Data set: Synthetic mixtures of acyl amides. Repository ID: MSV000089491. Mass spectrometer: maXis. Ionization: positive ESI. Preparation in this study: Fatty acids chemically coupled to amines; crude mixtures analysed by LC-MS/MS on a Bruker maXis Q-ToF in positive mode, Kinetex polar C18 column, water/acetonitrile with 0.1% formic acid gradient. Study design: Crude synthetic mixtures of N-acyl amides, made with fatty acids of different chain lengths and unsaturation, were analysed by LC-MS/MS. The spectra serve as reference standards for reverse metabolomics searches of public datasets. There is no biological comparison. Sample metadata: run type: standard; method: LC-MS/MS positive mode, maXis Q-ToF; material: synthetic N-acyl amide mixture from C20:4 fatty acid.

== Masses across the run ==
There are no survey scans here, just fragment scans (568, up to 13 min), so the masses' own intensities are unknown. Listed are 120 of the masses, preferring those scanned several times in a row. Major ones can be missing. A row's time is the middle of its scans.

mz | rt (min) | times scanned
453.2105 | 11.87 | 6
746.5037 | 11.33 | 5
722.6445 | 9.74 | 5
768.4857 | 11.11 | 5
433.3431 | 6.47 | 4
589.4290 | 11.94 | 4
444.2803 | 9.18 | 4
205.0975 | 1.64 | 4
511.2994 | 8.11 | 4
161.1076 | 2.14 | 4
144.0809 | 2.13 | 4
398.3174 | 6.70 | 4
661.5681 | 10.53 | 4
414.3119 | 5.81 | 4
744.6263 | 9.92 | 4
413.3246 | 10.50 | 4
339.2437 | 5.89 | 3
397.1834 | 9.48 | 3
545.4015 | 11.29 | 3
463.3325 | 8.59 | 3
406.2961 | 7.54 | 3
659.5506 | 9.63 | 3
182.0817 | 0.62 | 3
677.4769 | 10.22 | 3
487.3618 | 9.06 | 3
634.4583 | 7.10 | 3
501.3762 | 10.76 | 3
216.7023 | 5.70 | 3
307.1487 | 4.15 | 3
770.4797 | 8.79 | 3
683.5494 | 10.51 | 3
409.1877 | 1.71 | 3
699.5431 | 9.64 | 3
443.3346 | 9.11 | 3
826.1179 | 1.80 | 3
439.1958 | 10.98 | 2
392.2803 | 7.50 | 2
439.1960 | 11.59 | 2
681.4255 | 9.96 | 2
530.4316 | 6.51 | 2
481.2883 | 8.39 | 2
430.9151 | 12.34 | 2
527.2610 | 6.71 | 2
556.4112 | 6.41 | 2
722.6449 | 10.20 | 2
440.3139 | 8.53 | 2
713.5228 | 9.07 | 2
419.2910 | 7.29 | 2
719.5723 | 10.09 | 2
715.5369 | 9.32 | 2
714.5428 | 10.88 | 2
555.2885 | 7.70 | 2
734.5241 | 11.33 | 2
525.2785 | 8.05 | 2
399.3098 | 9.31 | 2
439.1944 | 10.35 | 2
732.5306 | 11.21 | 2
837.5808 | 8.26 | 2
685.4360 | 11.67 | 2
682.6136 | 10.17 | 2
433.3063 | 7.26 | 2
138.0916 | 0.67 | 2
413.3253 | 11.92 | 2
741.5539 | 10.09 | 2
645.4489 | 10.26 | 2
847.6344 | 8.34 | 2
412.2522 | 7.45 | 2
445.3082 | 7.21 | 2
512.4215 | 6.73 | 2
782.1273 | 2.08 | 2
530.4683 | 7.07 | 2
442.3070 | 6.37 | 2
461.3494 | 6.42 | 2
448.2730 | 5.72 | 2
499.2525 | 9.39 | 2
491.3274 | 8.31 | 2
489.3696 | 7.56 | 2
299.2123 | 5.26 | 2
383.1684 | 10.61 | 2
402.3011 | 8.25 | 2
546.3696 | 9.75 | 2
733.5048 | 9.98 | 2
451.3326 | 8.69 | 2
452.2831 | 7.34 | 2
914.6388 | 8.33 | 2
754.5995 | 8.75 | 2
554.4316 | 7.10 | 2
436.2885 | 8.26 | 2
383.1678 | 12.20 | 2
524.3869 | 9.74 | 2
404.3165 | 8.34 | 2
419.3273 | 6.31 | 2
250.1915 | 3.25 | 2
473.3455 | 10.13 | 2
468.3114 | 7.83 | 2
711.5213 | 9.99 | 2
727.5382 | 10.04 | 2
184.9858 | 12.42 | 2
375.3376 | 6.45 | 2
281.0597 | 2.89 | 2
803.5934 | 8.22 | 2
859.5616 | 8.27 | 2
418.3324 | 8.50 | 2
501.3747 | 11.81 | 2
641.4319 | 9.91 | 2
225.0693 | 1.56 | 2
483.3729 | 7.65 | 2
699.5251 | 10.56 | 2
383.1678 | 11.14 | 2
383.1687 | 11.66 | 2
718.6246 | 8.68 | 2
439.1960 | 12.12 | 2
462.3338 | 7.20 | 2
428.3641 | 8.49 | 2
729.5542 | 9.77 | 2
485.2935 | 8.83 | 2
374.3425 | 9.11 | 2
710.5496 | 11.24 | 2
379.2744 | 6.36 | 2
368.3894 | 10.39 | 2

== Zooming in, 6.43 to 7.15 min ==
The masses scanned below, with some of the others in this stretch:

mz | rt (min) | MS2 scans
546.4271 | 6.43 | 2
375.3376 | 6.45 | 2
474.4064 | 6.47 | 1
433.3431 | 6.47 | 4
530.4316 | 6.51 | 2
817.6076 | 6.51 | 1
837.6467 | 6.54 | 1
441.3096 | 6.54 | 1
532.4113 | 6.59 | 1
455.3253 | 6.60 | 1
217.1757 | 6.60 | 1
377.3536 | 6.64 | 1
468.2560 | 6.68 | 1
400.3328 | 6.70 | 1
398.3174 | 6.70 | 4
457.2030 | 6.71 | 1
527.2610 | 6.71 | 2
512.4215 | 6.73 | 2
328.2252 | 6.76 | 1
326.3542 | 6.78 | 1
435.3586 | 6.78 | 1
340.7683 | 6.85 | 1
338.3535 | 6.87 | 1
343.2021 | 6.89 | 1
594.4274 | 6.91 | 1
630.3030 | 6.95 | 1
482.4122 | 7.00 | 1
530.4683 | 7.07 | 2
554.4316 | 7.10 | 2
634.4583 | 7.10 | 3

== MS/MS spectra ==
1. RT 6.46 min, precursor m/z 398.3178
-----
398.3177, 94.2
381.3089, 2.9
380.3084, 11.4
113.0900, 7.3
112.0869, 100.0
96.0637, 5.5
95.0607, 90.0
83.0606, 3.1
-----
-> The ion is C25H40N3O+. Class: Fatty Acyls.
Fragment ions:
  398.3177 C25H40N3O+ precursor
  112.0869 C5H10N3+
  95.0607 C5H7N2+

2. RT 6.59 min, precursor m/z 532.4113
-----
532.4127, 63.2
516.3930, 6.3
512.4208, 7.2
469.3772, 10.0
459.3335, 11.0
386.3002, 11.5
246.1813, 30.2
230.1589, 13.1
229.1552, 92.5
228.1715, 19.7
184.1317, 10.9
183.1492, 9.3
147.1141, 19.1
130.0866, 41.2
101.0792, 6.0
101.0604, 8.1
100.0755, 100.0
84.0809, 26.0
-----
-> Likely formula C31H53N3O4 ([M+H]+, ion C31H54N3O4+). Class: Carboxylic acids and derivatives.
Fragment ions:
  532.4127 C31H54N3O4+ precursor
  459.3335 C28H45NO4+•
  246.1813 C11H24N3O3+
  229.1552 C11H21N2O3+
  228.1715 C11H22N3O2+
  183.1492 C10H19N2O+
  130.0866 C6H12NO2+
  101.0604 C5H9O2+
  100.0755 C5H10NO+
  84.0809 C5H10N+

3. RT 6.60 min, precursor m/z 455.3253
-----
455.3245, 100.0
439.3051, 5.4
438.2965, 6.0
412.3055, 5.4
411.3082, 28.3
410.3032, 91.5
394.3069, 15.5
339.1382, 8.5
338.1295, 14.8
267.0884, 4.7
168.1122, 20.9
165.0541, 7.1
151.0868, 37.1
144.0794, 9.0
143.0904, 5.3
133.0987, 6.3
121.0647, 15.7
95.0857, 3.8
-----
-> Likely the lipid FA 20:4 amide of lysine (C26H44N2O3, [M+Na]+). This ion alone may not settle the call.
Fragment ions:
  455.3245 C26H44N2NaO3+ precursor
  410.3032 C25H41NNaO2+ loss of CH3NO
  165.0541 C9H9O3+
  151.0868 C8H11N2O+
  121.0647 C8H9O+
  95.0857 C7H11+

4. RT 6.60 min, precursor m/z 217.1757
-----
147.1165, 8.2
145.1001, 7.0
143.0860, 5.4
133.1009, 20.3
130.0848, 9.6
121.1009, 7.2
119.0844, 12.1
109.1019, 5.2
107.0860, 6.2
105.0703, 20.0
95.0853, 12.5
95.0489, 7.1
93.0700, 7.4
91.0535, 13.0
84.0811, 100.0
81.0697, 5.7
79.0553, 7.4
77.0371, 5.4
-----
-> Unknown.

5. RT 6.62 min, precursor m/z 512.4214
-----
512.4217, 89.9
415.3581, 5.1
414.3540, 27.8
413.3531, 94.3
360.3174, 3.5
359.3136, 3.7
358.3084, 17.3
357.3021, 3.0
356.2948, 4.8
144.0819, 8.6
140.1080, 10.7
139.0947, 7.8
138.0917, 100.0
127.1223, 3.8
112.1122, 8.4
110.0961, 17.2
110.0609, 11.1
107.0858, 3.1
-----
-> By mass alone: 138.0917 C8H12NO+, 112.1122 C7H14N+, 110.0961 C7H12N+. Candidate ion formulas, none certain: C32H54N3O2+, score 0.14.

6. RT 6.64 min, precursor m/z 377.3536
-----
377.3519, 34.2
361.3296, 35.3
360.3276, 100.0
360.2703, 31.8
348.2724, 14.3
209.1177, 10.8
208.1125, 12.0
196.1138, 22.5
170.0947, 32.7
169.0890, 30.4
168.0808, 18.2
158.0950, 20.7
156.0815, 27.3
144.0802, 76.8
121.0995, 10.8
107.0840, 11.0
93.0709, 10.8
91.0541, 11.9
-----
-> A weak lead: FA 20:3 amide of putrescine, C24H44N2O, [M+H]+.

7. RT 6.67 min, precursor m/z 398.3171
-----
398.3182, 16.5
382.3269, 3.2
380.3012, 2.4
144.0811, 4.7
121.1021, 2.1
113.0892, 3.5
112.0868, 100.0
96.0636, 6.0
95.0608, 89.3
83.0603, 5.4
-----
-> Likely formula C25H39N3O ([M+H]+, ion C25H40N3O+).
Fragment ions:
  398.3182 C25H40N3O+ precursor
  112.0868 C5H10N3+
  95.0608 C5H7N2+
  83.0603 C4H7N2+

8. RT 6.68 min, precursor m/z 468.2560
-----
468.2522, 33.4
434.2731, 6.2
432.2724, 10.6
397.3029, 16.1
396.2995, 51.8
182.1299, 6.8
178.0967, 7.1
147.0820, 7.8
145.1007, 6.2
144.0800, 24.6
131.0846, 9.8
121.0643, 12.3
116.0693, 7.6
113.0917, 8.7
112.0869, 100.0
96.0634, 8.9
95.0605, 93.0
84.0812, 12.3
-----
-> By mass alone: 145.1007 C11H13+, 112.0869 C5H10N3+, 95.0605 C5H7N2+, 84.0812 C5H10N+.

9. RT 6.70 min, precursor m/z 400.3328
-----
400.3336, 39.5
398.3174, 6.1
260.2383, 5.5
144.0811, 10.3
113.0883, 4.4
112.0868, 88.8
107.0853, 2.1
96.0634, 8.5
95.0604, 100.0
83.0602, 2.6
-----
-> Likely formula C25H41N3O ([M+H]+, ion C25H42N3O+). Class: Fatty Acyls.
Ranked candidates for C25H41N3O [M+H]+:
  histamine-C20:3, CCCCCC=CCC=CCC=CCCCCCCC(=O)NCCc1ncc[nH]1 (28%)
  not listed (72%)
Fragment ions:
  400.3336 C25H42N3O+ precursor
  260.2383 C18H30N+
  112.0868 C5H10N3+
  95.0604 C5H7N2+

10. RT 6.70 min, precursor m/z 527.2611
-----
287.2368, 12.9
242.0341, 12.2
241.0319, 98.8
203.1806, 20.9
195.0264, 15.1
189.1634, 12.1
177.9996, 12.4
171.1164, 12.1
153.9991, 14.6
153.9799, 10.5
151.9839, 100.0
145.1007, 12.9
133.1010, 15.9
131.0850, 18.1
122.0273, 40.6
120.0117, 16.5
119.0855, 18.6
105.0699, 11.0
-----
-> Formula only (level 4): C26H42N2O5S2, [M+H]+.
Fragment ions:
  287.2368 C20H31O+
  203.1806 C15H23+
  189.1634 C14H21+
  177.9996 C5H8NO2S2+
  171.1164 C13H15+
  153.9991 C3H8NO2S2+
  153.9799 C2H4NO5S+
  151.9839 C3H6NO2S2+
  145.1007 C11H13+
  133.1010 C10H13+
  131.0850 C10H11+
  122.0273 C3H8NO2S+
  120.0117 C3H6NO2S+
  119.0855 C9H11+
  105.0699 C8H9+

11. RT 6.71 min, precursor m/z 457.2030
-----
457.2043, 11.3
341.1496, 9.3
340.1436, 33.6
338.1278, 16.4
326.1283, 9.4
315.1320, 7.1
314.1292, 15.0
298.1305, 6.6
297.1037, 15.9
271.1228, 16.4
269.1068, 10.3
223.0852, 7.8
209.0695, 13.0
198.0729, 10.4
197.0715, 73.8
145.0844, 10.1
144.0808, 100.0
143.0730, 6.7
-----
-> Ion formula probably C30H25N4O+.
Fragment ions:
  457.2043 C30H25N4O+ precursor
  340.1436 C22H18N3O+
  326.1283 C21H16N3O+
  314.1292 C20H16N3O+
  297.1037 C20H13N2O+
  271.1228 C19H15N2+
  269.1068 C19H13N2+
  197.0715 C12H9N2O+

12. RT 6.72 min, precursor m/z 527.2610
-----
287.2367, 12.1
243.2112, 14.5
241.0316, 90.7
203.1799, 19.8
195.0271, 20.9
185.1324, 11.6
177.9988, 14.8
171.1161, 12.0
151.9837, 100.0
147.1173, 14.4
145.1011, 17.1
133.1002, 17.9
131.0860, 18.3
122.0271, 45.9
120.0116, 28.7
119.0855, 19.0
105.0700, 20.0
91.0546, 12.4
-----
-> Formula C26H42N2O5S2 ([M+H]+), rings plus double bonds: 7. No structure assigned.
Fragment ions:
  287.2367 C20H31O+
  243.2112 C18H27+
  203.1799 C15H23+
  195.0271 C13H7S+
  185.1324 C14H17+
  177.9988 C5H8NO2S2+
  171.1161 C13H15+
  151.9837 C3H6NO2S2+
  147.1173 C11H15+
  145.1011 C11H13+
  131.0860 C10H11+
  122.0271 C3H8NO2S+
  120.0116 C3H6NO2S+
  119.0855 C9H11+
  105.0700 C8H9+
  91.0546 C7H7+

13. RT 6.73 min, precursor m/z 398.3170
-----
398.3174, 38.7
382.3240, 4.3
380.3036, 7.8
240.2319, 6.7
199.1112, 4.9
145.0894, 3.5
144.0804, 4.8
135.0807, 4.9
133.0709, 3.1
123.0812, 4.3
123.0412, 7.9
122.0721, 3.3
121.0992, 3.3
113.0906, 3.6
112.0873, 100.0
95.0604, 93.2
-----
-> Likely formula C25H39N3O ([M+H]+, ion C25H40N3O+). Class: Fatty Acyls.
Fragment ions:
  398.3174 C25H40N3O+ precursor
  240.2319 C15H30NO+
  199.1112 C14H15O+
  135.0807 C9H11O+
  123.0812 C8H11O+
  112.0873 C5H10N3+
  95.0604 C5H7N2+

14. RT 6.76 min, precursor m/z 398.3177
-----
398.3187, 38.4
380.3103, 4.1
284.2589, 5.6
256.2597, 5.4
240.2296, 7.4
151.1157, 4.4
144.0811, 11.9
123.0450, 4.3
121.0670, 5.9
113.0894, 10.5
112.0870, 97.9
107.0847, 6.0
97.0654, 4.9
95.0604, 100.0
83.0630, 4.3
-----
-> Likely formula C25H39N3O ([M+H]+, ion C25H40N3O+). Class: Fatty Acyls.
Fragment ions:
  398.3187 C25H40N3O+ precursor
  112.0870 C5H10N3+
  95.0604 C5H7N2+

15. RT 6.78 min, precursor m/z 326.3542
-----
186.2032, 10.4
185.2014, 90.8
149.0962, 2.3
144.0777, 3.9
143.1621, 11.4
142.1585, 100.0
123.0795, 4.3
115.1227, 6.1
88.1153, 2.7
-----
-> Likely formula C20H43N3 ([M+H]+, ion C20H44N3+).
Fragment ions:
  185.2014 C11H25N2+
  142.1585 C9H20N+
  115.1227 C6H15N2+

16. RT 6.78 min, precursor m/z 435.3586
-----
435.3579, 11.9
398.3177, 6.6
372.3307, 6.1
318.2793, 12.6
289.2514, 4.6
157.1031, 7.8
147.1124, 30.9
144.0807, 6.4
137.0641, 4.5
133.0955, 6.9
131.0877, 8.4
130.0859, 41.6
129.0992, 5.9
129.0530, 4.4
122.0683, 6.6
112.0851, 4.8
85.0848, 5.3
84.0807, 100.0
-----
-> Likely formula C26H46N2O3 ([M+H]+, ion C26H47N2O3+). Class: Carboxylic acids and derivatives.
Fragment ions:
  435.3579 C26H47N2O3+ precursor
  318.2793 C21H36NO+
  147.1124 C6H15N2O2+
  130.0859 C6H12NO2+
  84.0807 C5H10N+

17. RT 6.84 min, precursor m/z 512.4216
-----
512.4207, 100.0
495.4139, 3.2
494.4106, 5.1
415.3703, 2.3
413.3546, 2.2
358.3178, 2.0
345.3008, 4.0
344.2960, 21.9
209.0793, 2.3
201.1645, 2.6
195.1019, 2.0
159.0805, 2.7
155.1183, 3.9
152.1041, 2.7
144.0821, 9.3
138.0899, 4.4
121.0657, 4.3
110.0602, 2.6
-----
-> Mass differences fit H2O to 494.4106. By mass alone: 155.1183 C8H15N2O+, 110.0602 C6H8NO+.

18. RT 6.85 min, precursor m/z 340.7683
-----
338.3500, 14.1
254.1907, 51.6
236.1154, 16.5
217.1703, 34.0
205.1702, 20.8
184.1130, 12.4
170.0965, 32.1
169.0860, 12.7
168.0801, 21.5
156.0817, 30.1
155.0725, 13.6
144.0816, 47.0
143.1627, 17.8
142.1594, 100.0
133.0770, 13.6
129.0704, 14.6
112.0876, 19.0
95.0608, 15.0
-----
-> By mass alone: 129.0704 C10H9+, 95.0608 C5H7N2+.

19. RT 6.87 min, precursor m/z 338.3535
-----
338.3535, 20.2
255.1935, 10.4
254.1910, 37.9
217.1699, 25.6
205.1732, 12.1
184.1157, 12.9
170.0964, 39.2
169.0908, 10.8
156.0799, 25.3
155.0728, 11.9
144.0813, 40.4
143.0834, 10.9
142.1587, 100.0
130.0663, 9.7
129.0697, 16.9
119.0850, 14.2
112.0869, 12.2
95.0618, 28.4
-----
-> By mass alone: 142.1587 C9H20N+, 129.0697 C10H9+, 112.0869 C5H10N3+. Candidate ion formulas, none certain: C21H44N3+, score 0.26.

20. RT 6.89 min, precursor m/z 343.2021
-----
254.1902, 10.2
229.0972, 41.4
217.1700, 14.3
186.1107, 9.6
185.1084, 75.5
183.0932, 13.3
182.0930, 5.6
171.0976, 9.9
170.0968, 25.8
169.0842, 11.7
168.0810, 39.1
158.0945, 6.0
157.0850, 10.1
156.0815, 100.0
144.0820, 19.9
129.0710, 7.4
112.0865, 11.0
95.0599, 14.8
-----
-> Likely formula C20H26N2O3 ([M+H]+, ion C20H27N2O3+).
Fragment ions:
  254.1902 C18H24N+ loss of C2H3NO3
  229.0972 C13H13N2O2+
  217.1700 C14H21N2+
  185.1084 C12H13N2+
  170.0968 C12H12N+
  168.0810 C12H10N+
  156.0815 C11H10N+
  129.0710 C10H9+
  95.0599 C5H7N2+

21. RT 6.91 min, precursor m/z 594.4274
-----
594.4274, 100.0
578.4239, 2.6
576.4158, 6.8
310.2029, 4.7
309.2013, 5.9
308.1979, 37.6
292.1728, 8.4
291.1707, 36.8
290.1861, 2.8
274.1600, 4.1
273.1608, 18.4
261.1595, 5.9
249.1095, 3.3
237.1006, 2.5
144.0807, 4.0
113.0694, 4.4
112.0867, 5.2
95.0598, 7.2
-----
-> Ion formula probably C36H56N3O4+.
Fragment ions:
  594.4274 C36H56N3O4+ precursor
  576.4158 C36H54N3O3+ loss of H2O
  308.1979 C16H26N3O3+
  291.1707 C16H23N2O3+
  290.1861 C16H24N3O2+
  274.1600 C20H20N+
  273.1608 C16H21N2O2+
  261.1595 C15H21N2O2+
  112.0867 C5H10N3+
  95.0598 C5H7N2+

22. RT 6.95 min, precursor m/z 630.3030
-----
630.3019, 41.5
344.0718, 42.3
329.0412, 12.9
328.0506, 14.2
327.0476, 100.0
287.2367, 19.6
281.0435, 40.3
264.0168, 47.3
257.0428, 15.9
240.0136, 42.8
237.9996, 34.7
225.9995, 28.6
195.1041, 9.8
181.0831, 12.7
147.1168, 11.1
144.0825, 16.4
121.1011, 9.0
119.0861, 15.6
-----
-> By mass alone: 147.1168 C11H15+, 121.1011 C9H13+, 119.0861 C9H11+.

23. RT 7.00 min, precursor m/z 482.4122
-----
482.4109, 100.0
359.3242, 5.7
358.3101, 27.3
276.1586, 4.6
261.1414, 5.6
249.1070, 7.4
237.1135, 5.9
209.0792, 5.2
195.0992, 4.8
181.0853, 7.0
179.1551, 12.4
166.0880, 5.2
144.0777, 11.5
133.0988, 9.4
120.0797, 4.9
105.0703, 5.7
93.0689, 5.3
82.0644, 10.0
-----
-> By mass alone: 105.0703 C8H9+.

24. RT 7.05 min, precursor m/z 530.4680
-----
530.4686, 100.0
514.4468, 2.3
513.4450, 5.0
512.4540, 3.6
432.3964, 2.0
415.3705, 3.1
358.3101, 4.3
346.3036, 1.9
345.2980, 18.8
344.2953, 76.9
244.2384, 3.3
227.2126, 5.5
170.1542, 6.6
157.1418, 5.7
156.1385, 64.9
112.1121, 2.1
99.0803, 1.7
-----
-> Candidate ion formulas, none certain: C33H60N3O2+, score 0.86. Top candidate: [M+H]+ of C33H59N3O2. Assuming C33H60N3O2+: fragments: 415.3705 C27H47N2O+, 358.3101 C24H40NO+, 344.2953 C23H38NO+, 244.2384 C13H30N3O+, 227.2126 C13H27N2O+, 170.1542 C10H20NO+, 156.1385 C9H18NO+.

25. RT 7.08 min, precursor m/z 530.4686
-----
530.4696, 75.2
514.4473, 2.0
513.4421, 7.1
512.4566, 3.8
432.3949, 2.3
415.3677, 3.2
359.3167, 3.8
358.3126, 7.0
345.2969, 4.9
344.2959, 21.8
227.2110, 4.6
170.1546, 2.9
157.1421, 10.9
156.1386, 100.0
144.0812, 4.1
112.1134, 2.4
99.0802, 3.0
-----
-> Level 4: C33H59N3O2 | [M+H]+.
Fragment ions:
  530.4696 C33H60N3O2+ precursor
  513.4421 C33H57N2O2+ loss of NH3
  344.2959 C23H38NO+
  156.1386 C9H18NO+

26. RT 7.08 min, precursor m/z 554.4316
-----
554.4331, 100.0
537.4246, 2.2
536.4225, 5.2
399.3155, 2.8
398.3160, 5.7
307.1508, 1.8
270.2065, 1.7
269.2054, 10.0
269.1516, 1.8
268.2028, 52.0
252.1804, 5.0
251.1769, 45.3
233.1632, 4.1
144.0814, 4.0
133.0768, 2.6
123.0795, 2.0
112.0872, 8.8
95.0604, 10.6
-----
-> By mass alone: 112.0872 C5H10N3+, 95.0604 C5H7N2+.

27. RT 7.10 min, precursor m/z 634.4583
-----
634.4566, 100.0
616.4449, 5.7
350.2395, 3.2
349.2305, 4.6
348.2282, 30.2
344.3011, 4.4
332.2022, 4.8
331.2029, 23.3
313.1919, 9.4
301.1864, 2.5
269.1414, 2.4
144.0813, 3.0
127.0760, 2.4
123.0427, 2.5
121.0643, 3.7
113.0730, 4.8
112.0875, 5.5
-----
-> By mass alone: 127.0760 C7H11O2+.

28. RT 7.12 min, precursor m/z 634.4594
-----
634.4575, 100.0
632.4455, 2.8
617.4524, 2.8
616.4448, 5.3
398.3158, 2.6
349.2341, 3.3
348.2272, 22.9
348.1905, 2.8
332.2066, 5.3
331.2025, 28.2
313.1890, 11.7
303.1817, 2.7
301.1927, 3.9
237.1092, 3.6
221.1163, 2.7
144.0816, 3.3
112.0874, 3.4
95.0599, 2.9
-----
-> By mass alone: 112.0874 C5H10N3+, 95.0599 C5H7N2+.

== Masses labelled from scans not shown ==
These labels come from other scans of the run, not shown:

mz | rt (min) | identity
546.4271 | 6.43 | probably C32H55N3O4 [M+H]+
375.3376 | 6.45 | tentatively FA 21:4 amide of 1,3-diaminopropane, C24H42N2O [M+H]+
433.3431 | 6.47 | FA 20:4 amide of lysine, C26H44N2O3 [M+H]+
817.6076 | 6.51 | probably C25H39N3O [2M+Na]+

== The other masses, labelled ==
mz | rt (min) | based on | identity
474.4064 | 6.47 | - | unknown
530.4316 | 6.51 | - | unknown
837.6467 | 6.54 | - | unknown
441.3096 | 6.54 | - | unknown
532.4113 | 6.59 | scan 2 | probably C31H53N3O4 [M+H]+
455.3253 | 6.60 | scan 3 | likely FA 20:4 amide of lysine, C26H44N2O3 [M+Na]+
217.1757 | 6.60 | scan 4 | unknown
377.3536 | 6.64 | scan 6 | tentatively FA 20:3 amide of putrescine, C24H44N2O [M+H]+
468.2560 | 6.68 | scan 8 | unknown
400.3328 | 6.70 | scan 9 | probably C25H41N3O [M+H]+
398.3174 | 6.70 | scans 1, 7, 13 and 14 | probably C25H39N3O [M+H]+
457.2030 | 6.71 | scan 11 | tentatively C30H25N4O+
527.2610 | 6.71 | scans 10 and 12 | probably C26H42N2O5S2 [M+H]+
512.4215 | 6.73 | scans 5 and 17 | unknown
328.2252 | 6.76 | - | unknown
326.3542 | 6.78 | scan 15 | probably C20H43N3 [M+H]+
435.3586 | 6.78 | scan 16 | probably C26H46N2O3 [M+H]+
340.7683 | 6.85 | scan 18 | unknown
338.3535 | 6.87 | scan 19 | unknown
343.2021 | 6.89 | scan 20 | probably C20H26N2O3 [M+H]+
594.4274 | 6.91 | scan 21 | tentatively C36H56N3O4+
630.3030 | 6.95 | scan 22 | unknown
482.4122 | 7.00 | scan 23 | unknown
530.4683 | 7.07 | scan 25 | probably C33H59N3O2 [M+H]+
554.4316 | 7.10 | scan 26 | unknown
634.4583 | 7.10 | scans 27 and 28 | unknown